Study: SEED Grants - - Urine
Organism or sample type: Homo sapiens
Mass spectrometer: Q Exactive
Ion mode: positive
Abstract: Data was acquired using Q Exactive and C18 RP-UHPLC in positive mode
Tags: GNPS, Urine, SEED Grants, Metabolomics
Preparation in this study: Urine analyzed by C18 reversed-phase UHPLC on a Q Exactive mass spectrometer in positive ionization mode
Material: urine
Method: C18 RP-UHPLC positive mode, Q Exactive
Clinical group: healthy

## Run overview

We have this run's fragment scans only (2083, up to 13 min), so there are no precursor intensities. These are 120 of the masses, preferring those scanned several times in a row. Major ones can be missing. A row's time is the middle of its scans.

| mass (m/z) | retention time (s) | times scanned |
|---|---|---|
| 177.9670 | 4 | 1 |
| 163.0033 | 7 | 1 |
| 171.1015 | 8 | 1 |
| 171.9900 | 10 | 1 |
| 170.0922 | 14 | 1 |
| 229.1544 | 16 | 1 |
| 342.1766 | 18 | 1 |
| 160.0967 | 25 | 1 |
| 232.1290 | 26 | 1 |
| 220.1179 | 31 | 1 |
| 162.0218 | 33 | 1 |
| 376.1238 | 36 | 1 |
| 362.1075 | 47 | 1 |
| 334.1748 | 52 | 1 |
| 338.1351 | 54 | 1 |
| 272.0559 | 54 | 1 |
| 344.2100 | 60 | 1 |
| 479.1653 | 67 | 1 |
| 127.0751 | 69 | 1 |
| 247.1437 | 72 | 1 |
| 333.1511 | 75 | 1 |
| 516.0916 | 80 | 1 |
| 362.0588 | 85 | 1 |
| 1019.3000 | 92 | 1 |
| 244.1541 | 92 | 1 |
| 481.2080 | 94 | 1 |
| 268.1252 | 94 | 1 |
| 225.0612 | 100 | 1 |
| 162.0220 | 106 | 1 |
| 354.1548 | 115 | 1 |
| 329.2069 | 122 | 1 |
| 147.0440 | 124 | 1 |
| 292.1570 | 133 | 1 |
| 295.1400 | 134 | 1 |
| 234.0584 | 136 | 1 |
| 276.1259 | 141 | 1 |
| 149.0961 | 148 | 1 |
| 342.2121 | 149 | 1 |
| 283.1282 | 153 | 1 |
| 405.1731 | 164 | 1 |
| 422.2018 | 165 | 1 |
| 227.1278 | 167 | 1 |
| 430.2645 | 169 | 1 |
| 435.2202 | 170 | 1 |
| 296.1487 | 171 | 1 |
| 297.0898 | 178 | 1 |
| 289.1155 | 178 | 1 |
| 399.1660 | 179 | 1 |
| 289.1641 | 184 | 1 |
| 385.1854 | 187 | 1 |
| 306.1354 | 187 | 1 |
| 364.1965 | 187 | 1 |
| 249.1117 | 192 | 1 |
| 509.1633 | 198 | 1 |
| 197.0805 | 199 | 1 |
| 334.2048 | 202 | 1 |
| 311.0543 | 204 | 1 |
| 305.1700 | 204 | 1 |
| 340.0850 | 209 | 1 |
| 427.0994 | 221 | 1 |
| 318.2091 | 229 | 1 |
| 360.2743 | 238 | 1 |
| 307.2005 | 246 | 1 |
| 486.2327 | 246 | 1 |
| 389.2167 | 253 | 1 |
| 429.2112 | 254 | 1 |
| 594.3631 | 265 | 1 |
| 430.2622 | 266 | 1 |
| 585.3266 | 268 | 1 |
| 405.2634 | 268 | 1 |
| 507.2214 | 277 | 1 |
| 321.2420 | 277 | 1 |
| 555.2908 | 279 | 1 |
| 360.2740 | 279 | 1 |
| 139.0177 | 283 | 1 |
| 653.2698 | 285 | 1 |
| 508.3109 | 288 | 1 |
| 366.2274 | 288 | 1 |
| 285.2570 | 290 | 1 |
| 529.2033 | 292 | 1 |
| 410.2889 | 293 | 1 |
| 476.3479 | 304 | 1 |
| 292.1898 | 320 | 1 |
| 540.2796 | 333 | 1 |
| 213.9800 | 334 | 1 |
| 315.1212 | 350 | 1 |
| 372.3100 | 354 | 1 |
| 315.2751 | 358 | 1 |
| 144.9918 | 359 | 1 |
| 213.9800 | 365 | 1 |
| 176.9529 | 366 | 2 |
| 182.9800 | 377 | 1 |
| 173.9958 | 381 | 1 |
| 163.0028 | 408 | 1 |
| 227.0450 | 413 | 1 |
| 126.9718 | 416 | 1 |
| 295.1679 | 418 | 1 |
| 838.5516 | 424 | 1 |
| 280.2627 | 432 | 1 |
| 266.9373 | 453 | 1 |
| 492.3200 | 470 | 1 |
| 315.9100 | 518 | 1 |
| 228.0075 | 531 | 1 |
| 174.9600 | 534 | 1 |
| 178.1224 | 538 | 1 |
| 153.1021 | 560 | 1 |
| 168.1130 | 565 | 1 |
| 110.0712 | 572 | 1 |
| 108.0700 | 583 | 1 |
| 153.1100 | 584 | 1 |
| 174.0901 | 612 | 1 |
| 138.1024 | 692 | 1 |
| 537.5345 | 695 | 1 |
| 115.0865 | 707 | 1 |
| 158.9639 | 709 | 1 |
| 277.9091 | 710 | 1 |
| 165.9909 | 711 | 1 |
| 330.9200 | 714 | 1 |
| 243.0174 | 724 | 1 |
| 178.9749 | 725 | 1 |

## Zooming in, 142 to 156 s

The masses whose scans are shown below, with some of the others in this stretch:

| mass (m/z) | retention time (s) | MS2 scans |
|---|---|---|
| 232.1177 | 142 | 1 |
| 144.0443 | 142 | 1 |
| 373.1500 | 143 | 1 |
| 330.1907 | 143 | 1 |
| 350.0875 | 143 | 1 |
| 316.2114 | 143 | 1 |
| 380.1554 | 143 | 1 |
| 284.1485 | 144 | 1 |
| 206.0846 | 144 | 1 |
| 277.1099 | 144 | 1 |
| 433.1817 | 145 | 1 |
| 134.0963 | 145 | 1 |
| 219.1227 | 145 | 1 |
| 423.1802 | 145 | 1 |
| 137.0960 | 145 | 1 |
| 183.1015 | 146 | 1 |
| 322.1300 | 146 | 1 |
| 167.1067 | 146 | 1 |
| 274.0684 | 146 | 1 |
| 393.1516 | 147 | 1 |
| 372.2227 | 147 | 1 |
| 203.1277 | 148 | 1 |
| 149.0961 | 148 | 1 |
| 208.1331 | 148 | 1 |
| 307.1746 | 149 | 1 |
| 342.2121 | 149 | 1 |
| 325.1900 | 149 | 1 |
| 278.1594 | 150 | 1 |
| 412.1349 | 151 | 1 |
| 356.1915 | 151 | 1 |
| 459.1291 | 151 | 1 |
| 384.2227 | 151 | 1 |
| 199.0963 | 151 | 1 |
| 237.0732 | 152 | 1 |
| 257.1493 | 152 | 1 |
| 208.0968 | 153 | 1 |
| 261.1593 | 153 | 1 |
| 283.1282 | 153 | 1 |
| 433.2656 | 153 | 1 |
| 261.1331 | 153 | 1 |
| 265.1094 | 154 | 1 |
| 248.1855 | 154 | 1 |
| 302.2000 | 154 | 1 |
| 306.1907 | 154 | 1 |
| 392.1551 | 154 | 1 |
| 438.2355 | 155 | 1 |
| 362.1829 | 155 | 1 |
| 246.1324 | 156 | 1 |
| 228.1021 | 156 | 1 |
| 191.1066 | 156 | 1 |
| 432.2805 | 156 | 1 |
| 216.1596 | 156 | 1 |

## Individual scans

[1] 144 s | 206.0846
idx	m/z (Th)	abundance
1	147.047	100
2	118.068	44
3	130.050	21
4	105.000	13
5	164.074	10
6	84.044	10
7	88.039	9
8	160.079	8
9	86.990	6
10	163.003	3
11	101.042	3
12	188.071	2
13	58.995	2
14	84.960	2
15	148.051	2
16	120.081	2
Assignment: Tentatively N-Acetyl-S-propyl-cysteine, CCCSCC(NC(C)=O)C(=O)O (C8H15NO3S, [M+H]+). Confidence 0.67. Class: Carboxylic acids and derivatives.
Candidates for C8H15NO3S [M+H]+, with the chance of each:
  0.67 N-Acetyl-S-propyl-cysteine, CCCSCC(NC(C)=O)C(=O)O
  0.33 not listed
Peak formulas, by exact mass:
  164.074 C6H14NO2S+ (C2H2O lost)
  160.079 C7H14NOS+ (CH2O2 lost)
  147.047 C6H11O2S+ (C2H5NO lost)
  130.050 C5H8NO3+ (C3H8S lost)
  118.068 C5H12NS+ (C3H4O3 lost)
  105.000 C3H5O2S+
  88.039 C3H6NO2+
  86.990 C3H3OS+
  84.044 C4H6NO+

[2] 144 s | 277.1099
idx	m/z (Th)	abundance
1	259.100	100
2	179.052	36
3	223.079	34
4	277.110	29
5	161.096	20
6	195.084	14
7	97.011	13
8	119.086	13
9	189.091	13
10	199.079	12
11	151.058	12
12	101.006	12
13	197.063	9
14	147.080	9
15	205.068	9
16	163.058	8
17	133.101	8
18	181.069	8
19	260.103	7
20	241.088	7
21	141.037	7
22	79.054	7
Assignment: Likely formula C12H20O5S ([M+H]+, ion C12H21O5S+). Confidence 0.79.
Peak formulas, by exact mass:
  277.110 precursor
  259.100 C12H19O4S+ (H2O lost)
  223.079 C12H15O2S+ (3 H2O lost)
  205.068 C12H13OS+
  199.079 C10H15O2S+ (C2H6O3 lost)
  197.063 C10H13O2S+
  195.084 C11H15OS+
  189.091 C12H13O2+
  181.069 C10H13OS+
  179.052 C10H11OS+
  163.058 C10H11S+
  161.096 C11H13O+
  151.058 C9H11S+
  147.080 C10H11O+
  141.037 C7H9OS+
  133.101 C10H13+
  119.086 C9H11+
  101.006 C4H5OS+
  97.011 C5H5S+
  79.054 C6H7+

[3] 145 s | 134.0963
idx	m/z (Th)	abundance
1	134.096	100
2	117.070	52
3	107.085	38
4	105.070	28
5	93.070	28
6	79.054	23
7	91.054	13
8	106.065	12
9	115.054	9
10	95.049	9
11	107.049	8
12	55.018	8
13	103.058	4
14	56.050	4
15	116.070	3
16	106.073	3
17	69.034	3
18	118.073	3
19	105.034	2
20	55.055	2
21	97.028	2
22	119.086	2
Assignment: The ion is C9H12N+. Confidence 0.99.
Peak formulas, by exact mass:
  134.096 precursor
  117.070 C9H9+ (NH3 lost)
  107.085 C8H11+ (HCN lost)
  106.065 C7H8N+ (C2H4 lost)
  105.070 C8H9+ (CH3N lost)
  93.070 C7H9+ (C2H3N lost)
  91.054 C7H7+ (C2H5N lost)
  79.054 C6H7+ (C3H5N lost)
  56.050 C3H6N+ (C6H6 lost)

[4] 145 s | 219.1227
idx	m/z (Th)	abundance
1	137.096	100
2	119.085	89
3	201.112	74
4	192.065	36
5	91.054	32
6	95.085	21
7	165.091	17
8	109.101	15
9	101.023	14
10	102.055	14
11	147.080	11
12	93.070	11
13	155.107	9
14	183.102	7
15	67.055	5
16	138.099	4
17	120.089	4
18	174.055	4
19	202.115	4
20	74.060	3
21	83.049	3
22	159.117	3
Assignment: Likely formula C10H18O5 ([M+H]+, ion C10H19O5+). Confidence 0.99.
Peak formulas, by exact mass:
  201.112 C10H17O4+ (H2O lost)
  183.102 C10H15O3+ (2 H2O lost)
  165.091 C10H13O2+ (3 H2O lost)
  155.107 C9H15O2+ (CH2O2 + H2O lost)
  147.080 C10H11O+
  137.096 C9H13O+
  119.085 C9H11+
  109.101 C8H13+
  101.023 C4H5O3+
  95.085 C7H11+
  93.070 C7H9+
  91.054 C7H7+
  67.055 C5H7+

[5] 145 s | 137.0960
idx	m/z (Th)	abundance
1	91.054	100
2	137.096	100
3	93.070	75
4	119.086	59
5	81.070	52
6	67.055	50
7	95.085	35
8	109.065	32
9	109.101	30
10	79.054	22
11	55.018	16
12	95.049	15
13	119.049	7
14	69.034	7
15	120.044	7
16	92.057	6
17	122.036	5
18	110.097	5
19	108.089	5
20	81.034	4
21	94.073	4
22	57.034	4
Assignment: The ion is C9H13O+. Confidence 1.00.
Peak formulas, by exact mass:
  137.096 precursor
  119.086 C9H11+ (H2O lost)
  109.101 C8H13+ (CO lost)
  109.065 C7H9O+ (C2H4 lost)
  95.085 C7H11+ (C2H2O lost)
  95.049 C6H7O+ (C3H6 lost)
  93.070 C7H9+ (C2H4O lost)
  91.054 C7H7+ (C2H6O lost)
  81.070 C6H9+ (C3H4O lost)
  81.034 C5H5O+ (C4H8 lost)
  79.054 C6H7+ (C3H6O lost)
  69.034 C4H5O+ (C5H8 lost)
  67.055 C5H7+ (C4H6O lost)
  55.018 C3H3O+ (C6H10 lost)

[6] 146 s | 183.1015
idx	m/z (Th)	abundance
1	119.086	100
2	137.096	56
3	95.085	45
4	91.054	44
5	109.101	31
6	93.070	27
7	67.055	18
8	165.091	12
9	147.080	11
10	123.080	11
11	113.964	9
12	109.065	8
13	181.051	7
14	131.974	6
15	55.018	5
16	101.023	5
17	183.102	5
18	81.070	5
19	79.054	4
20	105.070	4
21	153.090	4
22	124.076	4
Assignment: Appears at about the same time as scan 4, and the two masses fit one molecule, C10H18O5, as [M+H]+ there and [M+H-2H2O]+ here. That would make the ion C10H15O3+.
Peak formulas, by exact mass:
  183.102 precursor
  165.091 C10H13O2+ (H2O lost)
  147.080 C10H11O+ (2 H2O lost)
  137.096 C9H13O+ (CH2O2 lost)
  123.080 C8H11O+ (C2H4O2 lost)
  119.086 C9H11+ (CH2O2 + H2O lost)
  109.101 C8H13+ (C2H2O3 lost)
  109.065 C7H9O+ (C3H6O2 lost)
  101.023 C4H5O3+ (C6H10 lost)
  95.085 C7H11+ (C3H4O3 lost)
  93.070 C7H9+ (C3H6O3 lost)
  91.054 C7H7+ (C3H8O3 lost)
  81.070 C6H9+
  79.054 C6H7+
  67.055 C5H7+
  55.018 C3H3O+

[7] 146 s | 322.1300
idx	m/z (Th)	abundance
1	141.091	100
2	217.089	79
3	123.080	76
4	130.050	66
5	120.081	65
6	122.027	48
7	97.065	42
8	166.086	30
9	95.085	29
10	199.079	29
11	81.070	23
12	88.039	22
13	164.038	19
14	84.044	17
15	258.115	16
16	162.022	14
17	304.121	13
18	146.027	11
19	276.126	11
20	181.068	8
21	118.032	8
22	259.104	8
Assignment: Likely formula C13H23NO6S ([M+H]+, ion C13H24NO6S+). Confidence 0.98.
Peak formulas, by exact mass:
  304.121 C13H22NO5S+ (H2O lost)
  276.126 C12H22NO4S+ (CH2O2 lost)
  258.115 C12H20NO3S+ (CH2O2 + H2O lost)
  217.089 C10H17O3S+
  199.079 C10H15O2S+
  181.068 C10H13OS+
  166.086 C9H12NO2+
  164.038 C5H10NO3S+
  162.022 C5H8NO3S+
  146.027 C5H8NO2S+
  141.091 C8H13O2+
  130.050 C5H8NO3+
  123.080 C8H11O+
  122.027 C3H8NO2S+
  120.081 C8H10N+
  118.032 C4H8NOS+
  97.065 C6H9O+
  95.085 C7H11+
  88.039 C3H6NO2+
  84.044 C4H6NO+
  81.070 C6H9+

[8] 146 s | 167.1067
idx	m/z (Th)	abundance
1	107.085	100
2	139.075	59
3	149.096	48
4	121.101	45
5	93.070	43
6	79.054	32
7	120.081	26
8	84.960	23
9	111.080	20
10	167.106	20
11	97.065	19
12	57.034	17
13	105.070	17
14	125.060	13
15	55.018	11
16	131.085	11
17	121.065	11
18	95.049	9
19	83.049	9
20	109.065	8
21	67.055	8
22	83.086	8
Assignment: Formula only (level 4): ion C10H15O2+; adduct uncertain.
Peak formulas, by exact mass:
  167.106 precursor
  149.096 C10H13O+ (H2O lost)
  139.075 C8H11O2+ (C2H4 lost)
  131.085 C10H11+ (2 H2O lost)
  125.060 C7H9O2+ (C3H6 lost)
  121.101 C9H13+ (CH2O2 lost)
  121.065 C8H9O+ (C2H6O lost)
  111.080 C7H11O+ (C3H4O lost)
  109.065 C7H9O+ (C3H6O lost)
  107.085 C8H11+ (C2H4O2 lost)
  105.070 C8H9+ (C2H6O2 lost)
  97.065 C6H9O+ (C4H6O lost)
  95.049 C6H7O+ (C4H8O lost)
  93.070 C7H9+ (C3H6O2 lost)
  83.086 C6H11+ (C4H4O2 lost)
  83.049 C5H7O+ (C5H8O lost)
  79.054 C6H7+ (C4H8O2 lost)
  67.055 C5H7+
  57.034 C3H5O+
  55.018 C3H3O+

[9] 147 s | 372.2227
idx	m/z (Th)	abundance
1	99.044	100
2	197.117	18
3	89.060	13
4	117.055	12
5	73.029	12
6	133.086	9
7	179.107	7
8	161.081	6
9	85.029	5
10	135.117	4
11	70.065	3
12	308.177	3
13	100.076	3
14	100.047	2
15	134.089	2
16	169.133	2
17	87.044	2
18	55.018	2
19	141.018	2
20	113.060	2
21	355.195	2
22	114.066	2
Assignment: Likely formula C15H30O9 ([M+NH4]+, ion C15H34NO9+). Confidence 0.94.
Peak formulas, by exact mass:
  197.117 C11H17O3+
  179.107 C11H15O2+
  161.081 C7H13O4+
  133.086 C6H13O3+
  117.055 C5H9O3+
  99.044 C5H7O2+
  89.060 C4H9O2+
  85.029 C4H5O2+
  73.029 C3H5O2+

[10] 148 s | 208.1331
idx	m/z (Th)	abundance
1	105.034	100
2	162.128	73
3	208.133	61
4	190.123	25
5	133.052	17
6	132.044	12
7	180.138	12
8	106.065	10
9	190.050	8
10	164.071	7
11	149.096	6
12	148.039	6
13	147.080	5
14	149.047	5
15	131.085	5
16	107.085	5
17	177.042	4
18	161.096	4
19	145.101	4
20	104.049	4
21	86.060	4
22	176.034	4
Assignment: The ion is C12H18NO2+. Confidence 0.99.
Peak formulas, by exact mass:
  208.133 precursor
  190.123 C12H16NO+ (H2O lost)
  180.138 C11H18NO+ (CO lost)
  164.071 C9H10NO2+ (C3H8 lost)
  162.128 C11H16N+ (CH2O2 lost)
  161.096 C11H13O+ (CH5NO lost)
  149.096 C10H13O+ (C2H5NO lost)
  147.080 C10H11O+ (C2H7NO lost)
  145.101 C11H13+ (CH5NO2 lost)
  133.052 C8H7NO+•
  131.085 C10H11+ (C2H7NO2 lost)
  107.085 C8H11+
  106.065 C7H8N+
  105.034 C7H5O+

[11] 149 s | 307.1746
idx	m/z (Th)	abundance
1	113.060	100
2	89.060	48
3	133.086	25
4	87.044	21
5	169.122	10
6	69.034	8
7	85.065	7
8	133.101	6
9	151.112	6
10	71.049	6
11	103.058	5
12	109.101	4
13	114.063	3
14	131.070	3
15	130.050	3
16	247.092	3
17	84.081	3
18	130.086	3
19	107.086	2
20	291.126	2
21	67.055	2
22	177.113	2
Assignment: Ion formula probably C14H27O7+. Confidence 0.61.
Peak formulas, by exact mass:
  169.122 C10H17O2+
  151.112 C10H15O+
  133.101 C10H13+
  133.086 C6H13O3+
  113.060 C6H9O2+
  89.060 C4H9O2+
  87.044 C4H7O2+
  85.065 C5H9O+
  71.049 C4H7O+
  69.034 C4H5O+

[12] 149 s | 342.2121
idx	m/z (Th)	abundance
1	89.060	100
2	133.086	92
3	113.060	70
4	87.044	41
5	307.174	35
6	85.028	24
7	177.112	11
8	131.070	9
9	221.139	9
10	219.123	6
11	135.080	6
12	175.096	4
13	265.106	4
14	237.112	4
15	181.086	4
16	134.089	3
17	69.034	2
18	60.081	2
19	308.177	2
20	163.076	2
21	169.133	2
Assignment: Likely formula C14H28O8 ([M+NH4]+, ion C14H32NO8+). Confidence 0.98.
Peak formulas, by exact mass:
  307.174 C14H27O7+ (H2O + NH3 lost)
  221.139 C10H21O5+
  177.112 C8H17O4+
  175.096 C8H15O4+
  135.080 C9H11O+
  133.086 C6H13O3+
  131.070 C6H11O3+
  113.060 C6H9O2+
  89.060 C4H9O2+
  87.044 C4H7O2+
  85.028 C4H5O2+

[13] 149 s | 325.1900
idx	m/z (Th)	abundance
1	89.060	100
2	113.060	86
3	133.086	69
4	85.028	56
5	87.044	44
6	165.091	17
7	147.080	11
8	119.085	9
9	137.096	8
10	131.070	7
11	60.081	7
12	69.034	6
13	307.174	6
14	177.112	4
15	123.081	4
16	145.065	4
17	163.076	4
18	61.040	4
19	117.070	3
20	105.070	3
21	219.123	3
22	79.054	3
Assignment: Formula candidates: C12H29N4O4S+, score 0.31. Fragments with one fitting formula: 137.096 C9H13O+, 133.086 C6H13O3+, 131.070 C6H11O3+, 119.085 C9H11+, 113.060 C6H9O2+, 89.060 C4H9O2+, 87.044 C4H7O2+, 85.028 C4H5O2+, 69.034 C4H5O+, 60.081 C3H10N+. Possible markers: 133.086 (polyethylene glycol unit), 89.060 (polyethylene glycol unit), 85.028 (the acylcarnitine marker).

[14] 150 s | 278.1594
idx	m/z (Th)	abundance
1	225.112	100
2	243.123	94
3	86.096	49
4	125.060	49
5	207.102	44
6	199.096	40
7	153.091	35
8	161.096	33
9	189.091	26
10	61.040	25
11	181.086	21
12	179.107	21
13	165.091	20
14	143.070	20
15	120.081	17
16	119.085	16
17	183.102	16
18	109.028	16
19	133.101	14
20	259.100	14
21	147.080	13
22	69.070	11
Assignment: The ion is C12H24NO6+. Confidence 0.99.
Peak formulas, by exact mass:
  243.123 C12H19O5+ (H2O + NH3 lost)
  225.112 C12H17O4+ (2 H2O + NH3 lost)
  207.102 C12H15O3+
  199.096 C10H15O4+
  189.091 C12H13O2+
  183.102 C10H15O3+
  181.086 C10H13O3+
  179.107 C11H15O2+
  165.091 C10H13O2+
  161.096 C11H13O+
  153.091 C9H13O2+
  147.080 C10H11O+
  143.070 C7H11O3+
  133.101 C10H13+
  125.060 C7H9O2+
  119.085 C9H11+
  109.028 C6H5O2+
  69.070 C5H9+

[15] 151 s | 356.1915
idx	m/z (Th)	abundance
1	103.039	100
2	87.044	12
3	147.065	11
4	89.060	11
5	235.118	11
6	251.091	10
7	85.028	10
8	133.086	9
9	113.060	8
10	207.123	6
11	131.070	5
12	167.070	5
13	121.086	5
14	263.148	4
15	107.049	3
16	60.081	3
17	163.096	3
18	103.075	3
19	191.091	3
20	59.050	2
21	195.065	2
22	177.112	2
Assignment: Likely formula C14H26O9 ([M+NH4]+, ion C14H30NO9+). Confidence 0.96. Class: Carboxylic acids and derivatives.
Peak formulas, by exact mass:
  263.148 C12H23O6+ (C2H7NO3 lost)
  235.118 C10H19O6+
  207.123 C9H19O5+
  167.070 C9H11O3+
  147.065 C6H11O4+
  133.086 C6H13O3+
  131.070 C6H11O3+
  121.086 C5H13O3+
  113.060 C6H9O2+
  103.039 C4H7O3+
  89.060 C4H9O2+
  87.044 C4H7O2+
  85.028 C4H5O2+

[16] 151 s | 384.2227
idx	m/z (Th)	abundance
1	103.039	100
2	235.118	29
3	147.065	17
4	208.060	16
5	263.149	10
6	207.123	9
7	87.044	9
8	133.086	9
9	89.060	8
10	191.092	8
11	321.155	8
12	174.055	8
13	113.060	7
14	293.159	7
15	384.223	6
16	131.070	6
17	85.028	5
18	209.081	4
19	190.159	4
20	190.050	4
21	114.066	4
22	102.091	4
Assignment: Ion formula probably C16H34NO9+. Confidence 0.63.
Candidates for C16H30O9 [M+NH4]+, with the chance of each:
  0.22 CCOC(=O)COCCOCCOCCOCCOCC(=O)OCC
  0.08 CC(C)(C)OC(=O)COCCOCCOCCOCCOCC(=O)O
  0.70 not listed
Peak formulas, by exact mass:
  384.223 precursor
  321.155 C14H25O8+
  293.159 C13H25O7+ (C3H9NO2 lost)
  263.149 C12H23O6+
  235.118 C10H19O6+
  209.081 C11H13O4+
  208.060 C10H10NO4+
  207.123 C9H19O5+
  191.092 C8H15O5+
  190.159 C13H20N+
  190.050 C10H8NO3+
  174.055 C10H8NO2+
  147.065 C6H11O4+
  133.086 C6H13O3+
  131.070 C6H11O3+
  113.060 C6H9O2+
  103.039 C4H7O3+
  89.060 C4H9O2+
  87.044 C4H7O2+
  85.028 C4H5O2+

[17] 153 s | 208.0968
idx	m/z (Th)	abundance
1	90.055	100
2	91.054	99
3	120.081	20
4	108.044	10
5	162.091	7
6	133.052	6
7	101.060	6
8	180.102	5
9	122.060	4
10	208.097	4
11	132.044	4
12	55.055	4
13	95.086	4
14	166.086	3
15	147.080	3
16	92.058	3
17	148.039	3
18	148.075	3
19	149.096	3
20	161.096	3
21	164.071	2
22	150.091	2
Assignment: Likely formula C11H13NO3 ([M+H]+, ion C11H14NO3+). Confidence 0.96.
Candidates for C11H13NO3 [M+H]+, with the chance of each:
  0.10 phenylacetylalanine, CC(NC(=O)Cc1ccccc1)C(=O)O
  0.03 Phenylacetylglycine methyl ester, COC(=O)CNC(=O)Cc1ccccc1
  0.87 not listed
Peak formulas, by exact mass:
  208.097 precursor
  180.102 C10H14NO2+ (CO lost)
  162.091 C10H12NO+ (CH2O2 lost)
  132.044 C8H6NO+ (C3H8O2 lost)
  122.060 C7H8NO+ (C4H6O2 lost)
  120.081 C8H10N+ (C3H4O3 lost)
  108.044 C6H6NO+
  101.060 C5H9O2+
  91.054 C7H7+
  90.055 C3H8NO2+

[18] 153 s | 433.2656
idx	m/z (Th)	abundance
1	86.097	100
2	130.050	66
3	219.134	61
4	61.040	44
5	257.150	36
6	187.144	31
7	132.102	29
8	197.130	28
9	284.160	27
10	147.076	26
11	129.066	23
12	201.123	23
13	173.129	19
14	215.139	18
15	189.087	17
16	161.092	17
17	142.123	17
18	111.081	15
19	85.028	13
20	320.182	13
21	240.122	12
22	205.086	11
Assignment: Likely formula C19H36N4O7 ([M+H]+, ion C19H37N4O7+). Confidence 0.95.
Peak formulas, by exact mass:
  320.182 C13H26N3O6+
  284.160 C13H22N3O4+
  257.150 C12H21N2O4+
  240.122 C10H16N4O3+•
  219.134 C9H19N2O4+
  215.139 C10H19N2O3+
  205.086 C12H13O3+
  201.123 C9H17N2O3+
  189.087 C7H13N2O4+
  187.144 C9H19N2O2+
  173.129 C8H17N2O2+
  161.092 C6H13N2O3+
  147.076 C5H11N2O3+
  142.123 C8H16NO+
  132.102 C6H14NO2+
  130.050 C5H8NO3+
  129.066 C5H9N2O2+
  111.081 C7H11O+
  86.097 C5H12N+
  85.028 C4H5O2+

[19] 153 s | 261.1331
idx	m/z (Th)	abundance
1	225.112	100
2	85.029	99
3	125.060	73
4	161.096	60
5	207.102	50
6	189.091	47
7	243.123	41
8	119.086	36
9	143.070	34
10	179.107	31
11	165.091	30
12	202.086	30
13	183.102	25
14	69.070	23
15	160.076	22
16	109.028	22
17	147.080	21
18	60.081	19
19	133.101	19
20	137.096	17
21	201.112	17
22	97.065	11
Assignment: Likely formula C12H20O6 ([M+H]+, ion C12H21O6+). Confidence 0.98.
Peak formulas, by exact mass:
  243.123 C12H19O5+ (H2O lost)
  225.112 C12H17O4+ (2 H2O lost)
  207.102 C12H15O3+ (3 H2O lost)
  201.112 C10H17O4+ (C2H4O2 lost)
  189.091 C12H13O2+
  183.102 C10H15O3+ (C2H6O3 lost)
  179.107 C11H15O2+
  165.091 C10H13O2+
  161.096 C11H13O+
  147.080 C10H11O+
  143.070 C7H11O3+
  137.096 C9H13O+
  133.101 C10H13+
  125.060 C7H9O2+
  119.086 C9H11+
  109.028 C6H5O2+
  97.065 C6H9O+
  85.029 C4H5O2+
  69.070 C5H9+

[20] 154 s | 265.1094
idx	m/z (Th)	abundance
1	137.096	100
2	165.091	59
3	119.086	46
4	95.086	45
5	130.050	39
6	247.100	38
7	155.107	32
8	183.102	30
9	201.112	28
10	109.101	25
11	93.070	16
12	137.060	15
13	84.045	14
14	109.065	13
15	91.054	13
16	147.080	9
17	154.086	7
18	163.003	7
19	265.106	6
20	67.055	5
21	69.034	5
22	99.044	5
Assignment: Formula candidates: C14H18ClN2O+, score 0.16. Losses from the precursor: H2O to 247.100. Fragments with one fitting formula: 155.107 C9H15O2+, 137.096 C9H13O+, 119.086 C9H11+, 109.101 C8H13+, 109.065 C7H9O+, 99.044 C5H7O2+, 95.086 C7H11+, 93.070 C7H9+, 91.054 C7H7+, 84.045 C4H6NO+, 69.034 C4H5O+, 67.055 C5H7+.

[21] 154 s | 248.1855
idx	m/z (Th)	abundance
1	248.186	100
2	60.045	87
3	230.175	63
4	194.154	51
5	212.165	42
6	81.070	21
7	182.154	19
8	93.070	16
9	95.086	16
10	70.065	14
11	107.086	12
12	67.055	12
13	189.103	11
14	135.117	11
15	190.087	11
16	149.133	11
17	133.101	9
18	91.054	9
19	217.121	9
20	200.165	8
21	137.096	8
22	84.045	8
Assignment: Tentatively the lipid SPB 12:1;O4 (C12H25NO4, [M+H]+). Confidence 0.56.
Peak formulas, by exact mass:
  248.186 precursor
  230.175 C12H24NO3+ (H2O lost)
  212.165 C12H22NO2+ (2 H2O lost)
  200.165 C11H22NO2+ (CH4O2 lost)
  194.154 C12H20NO+ (3 H2O lost)
  182.154 C11H20NO+
  149.133 C11H17+
  137.096 C9H13O+
  135.117 C10H15+
  133.101 C10H13+
  107.086 C8H11+
  95.086 C7H11+
  93.070 C7H9+
  91.054 C7H7+
  84.045 C4H6NO+
  81.070 C6H9+
  70.065 C4H8N+
  67.055 C5H7+
  60.045 C2H6NO+

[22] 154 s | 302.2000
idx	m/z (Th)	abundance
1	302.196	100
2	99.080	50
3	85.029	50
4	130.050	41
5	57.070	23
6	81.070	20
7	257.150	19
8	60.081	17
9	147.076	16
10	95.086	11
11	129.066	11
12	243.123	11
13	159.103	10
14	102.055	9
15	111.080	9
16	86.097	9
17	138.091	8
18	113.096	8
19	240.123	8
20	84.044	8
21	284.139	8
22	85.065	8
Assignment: Fragments with one fitting formula: 138.091 C8H12NO+, 113.096 C7H13O+, 111.080 C7H11O+, 102.055 C4H8NO2+, 99.080 C6H11O+, 95.086 C7H11+, 86.097 C5H12N+, 85.065 C5H9O+, 85.029 C4H5O2+, 84.044 C4H6NO+, 81.070 C6H9+, 60.081 C3H10N+, 57.070 C4H9+. Possible markers: 86.097 (leucine or isoleucine immonium), 85.029 (the acylcarnitine marker), 84.044 (glutamate or glutamine fragment).

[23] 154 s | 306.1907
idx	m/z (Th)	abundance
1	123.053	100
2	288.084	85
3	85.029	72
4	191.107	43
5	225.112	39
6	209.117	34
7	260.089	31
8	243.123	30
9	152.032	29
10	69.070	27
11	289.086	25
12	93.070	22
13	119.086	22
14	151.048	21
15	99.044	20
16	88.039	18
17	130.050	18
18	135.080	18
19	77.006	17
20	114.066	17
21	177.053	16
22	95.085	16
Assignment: Ion formula probably C14H28NO6+. This ion alone may not settle the call. Confidence 0.70.
Peak formulas, by exact mass:
  243.123 C12H19O5+
  225.112 C12H17O4+
  209.117 C12H17O3+
  191.107 C12H15O2+
  135.080 C9H11O+
  130.050 C5H8NO3+
  119.086 C9H11+
  99.044 C5H7O2+
  95.085 C7H11+
  93.070 C7H9+
  88.039 C3H6NO2+
  85.029 C4H5O2+
  69.070 C5H9+

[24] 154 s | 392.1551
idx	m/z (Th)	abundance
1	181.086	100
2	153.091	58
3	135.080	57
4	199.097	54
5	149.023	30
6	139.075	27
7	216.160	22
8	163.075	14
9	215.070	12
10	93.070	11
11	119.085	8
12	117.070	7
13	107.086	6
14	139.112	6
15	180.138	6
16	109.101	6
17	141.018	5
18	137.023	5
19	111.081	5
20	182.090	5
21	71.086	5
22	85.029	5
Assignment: The ion is C16H26NO10+. Confidence 1.00.
Peak formulas, by exact mass:
  216.160 C11H22NO3+
  215.070 C13H11O3+
  199.097 C10H15O4+
  181.086 C10H13O3+
  180.138 C11H18NO+
  163.075 C10H11O2+
  153.091 C9H13O2+
  149.023 C8H5O3+
  141.018 C6H5O4+
  139.112 C9H15O+
  139.075 C8H11O2+
  137.023 C7H5O3+
  135.080 C9H11O+
  119.085 C9H11+
  117.070 C9H9+
  111.081 C7H11O+
  109.101 C8H13+
  107.086 C8H11+
  93.070 C7H9+
  85.029 C4H5O2+
  71.086 C5H11+

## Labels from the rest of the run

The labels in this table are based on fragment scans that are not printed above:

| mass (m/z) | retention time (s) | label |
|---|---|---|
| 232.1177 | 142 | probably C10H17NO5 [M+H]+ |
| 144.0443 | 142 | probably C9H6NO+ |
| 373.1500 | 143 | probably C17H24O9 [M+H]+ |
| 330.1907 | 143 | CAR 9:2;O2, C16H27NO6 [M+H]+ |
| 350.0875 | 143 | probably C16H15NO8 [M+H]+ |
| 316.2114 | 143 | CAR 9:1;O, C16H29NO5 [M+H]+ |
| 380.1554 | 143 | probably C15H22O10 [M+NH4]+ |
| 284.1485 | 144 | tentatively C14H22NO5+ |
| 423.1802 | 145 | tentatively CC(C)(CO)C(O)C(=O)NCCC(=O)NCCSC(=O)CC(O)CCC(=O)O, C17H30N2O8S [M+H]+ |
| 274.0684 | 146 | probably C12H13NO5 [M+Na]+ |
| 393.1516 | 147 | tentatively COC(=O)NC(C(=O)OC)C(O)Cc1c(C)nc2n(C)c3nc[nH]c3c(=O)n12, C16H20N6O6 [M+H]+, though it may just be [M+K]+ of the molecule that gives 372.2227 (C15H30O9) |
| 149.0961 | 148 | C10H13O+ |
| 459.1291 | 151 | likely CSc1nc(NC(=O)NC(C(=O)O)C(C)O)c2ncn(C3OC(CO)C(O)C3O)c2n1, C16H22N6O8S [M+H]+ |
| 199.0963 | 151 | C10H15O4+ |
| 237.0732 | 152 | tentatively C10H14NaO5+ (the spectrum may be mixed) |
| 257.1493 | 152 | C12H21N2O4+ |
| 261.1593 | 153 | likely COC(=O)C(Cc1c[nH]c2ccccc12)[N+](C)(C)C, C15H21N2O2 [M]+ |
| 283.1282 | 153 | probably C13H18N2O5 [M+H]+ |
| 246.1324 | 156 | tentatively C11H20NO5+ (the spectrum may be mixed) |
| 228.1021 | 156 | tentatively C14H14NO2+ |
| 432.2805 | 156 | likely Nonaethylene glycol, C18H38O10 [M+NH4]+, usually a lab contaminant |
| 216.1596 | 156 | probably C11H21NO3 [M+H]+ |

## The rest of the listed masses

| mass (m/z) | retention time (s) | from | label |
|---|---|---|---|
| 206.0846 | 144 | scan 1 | tentatively N-Acetyl-S-propyl-cysteine, C8H15NO3S [M+H]+ |
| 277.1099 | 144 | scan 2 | probably C12H20O5S [M+H]+ |
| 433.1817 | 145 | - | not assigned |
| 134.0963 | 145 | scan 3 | C9H12N+ |
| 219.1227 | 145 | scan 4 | probably C10H18O5 [M+H]+ |
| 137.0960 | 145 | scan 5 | C9H13O+ |
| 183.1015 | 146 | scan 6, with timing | probably [M+H-2H2O]+ of the molecule that gives 219.1227 (C10H18O5) |
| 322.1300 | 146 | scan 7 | probably C13H23NO6S [M+H]+ |
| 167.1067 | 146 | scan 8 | C10H15O2+ |
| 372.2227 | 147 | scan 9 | probably C15H30O9 [M+NH4]+ |
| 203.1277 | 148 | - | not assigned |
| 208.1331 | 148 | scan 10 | C12H18NO2+ |
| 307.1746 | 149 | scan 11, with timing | probably [M+H-H2O]+ of the molecule that gives 342.2121 (C14H28O8) |
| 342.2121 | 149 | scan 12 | probably C14H28O8 [M+NH4]+ |
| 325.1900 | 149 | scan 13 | not assigned |
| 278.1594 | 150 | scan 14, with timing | probably [M+NH4]+ of the molecule that gives 261.1331 (C12H20O6) |
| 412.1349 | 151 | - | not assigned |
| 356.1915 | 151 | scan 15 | probably C14H26O9 [M+NH4]+ |
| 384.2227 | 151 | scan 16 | tentatively C16H34NO9+ |
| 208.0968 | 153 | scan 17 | probably C11H13NO3 [M+H]+ |
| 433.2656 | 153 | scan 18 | probably C19H36N4O7 [M+H]+ |
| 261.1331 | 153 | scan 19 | probably C12H20O6 [M+H]+ |
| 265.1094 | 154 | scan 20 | not assigned |
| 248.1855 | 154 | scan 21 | tentatively SPB 12:1;O4, C12H25NO4 [M+H]+ |
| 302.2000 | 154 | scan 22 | not assigned |
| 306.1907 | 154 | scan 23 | tentatively C14H28NO6+ |
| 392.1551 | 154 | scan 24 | C16H26NO10+ |
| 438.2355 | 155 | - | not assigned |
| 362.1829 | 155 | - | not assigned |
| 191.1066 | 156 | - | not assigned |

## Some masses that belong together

- At 145 s, 2 masses probably come from one molecule, C10H18O5: 219.1227 [M+H]+ and 183.1015 [M+H-2H2O]+.
- At 149 s, 2 masses probably come from one molecule, C14H28O8: 342.2121 [M+NH4]+ and 307.1746 [M+H-H2O]+.
- At 153 s, 2 masses probably come from one molecule, C12H20O6: 261.1331 [M+H]+ and 278.1594 [M+NH4]+.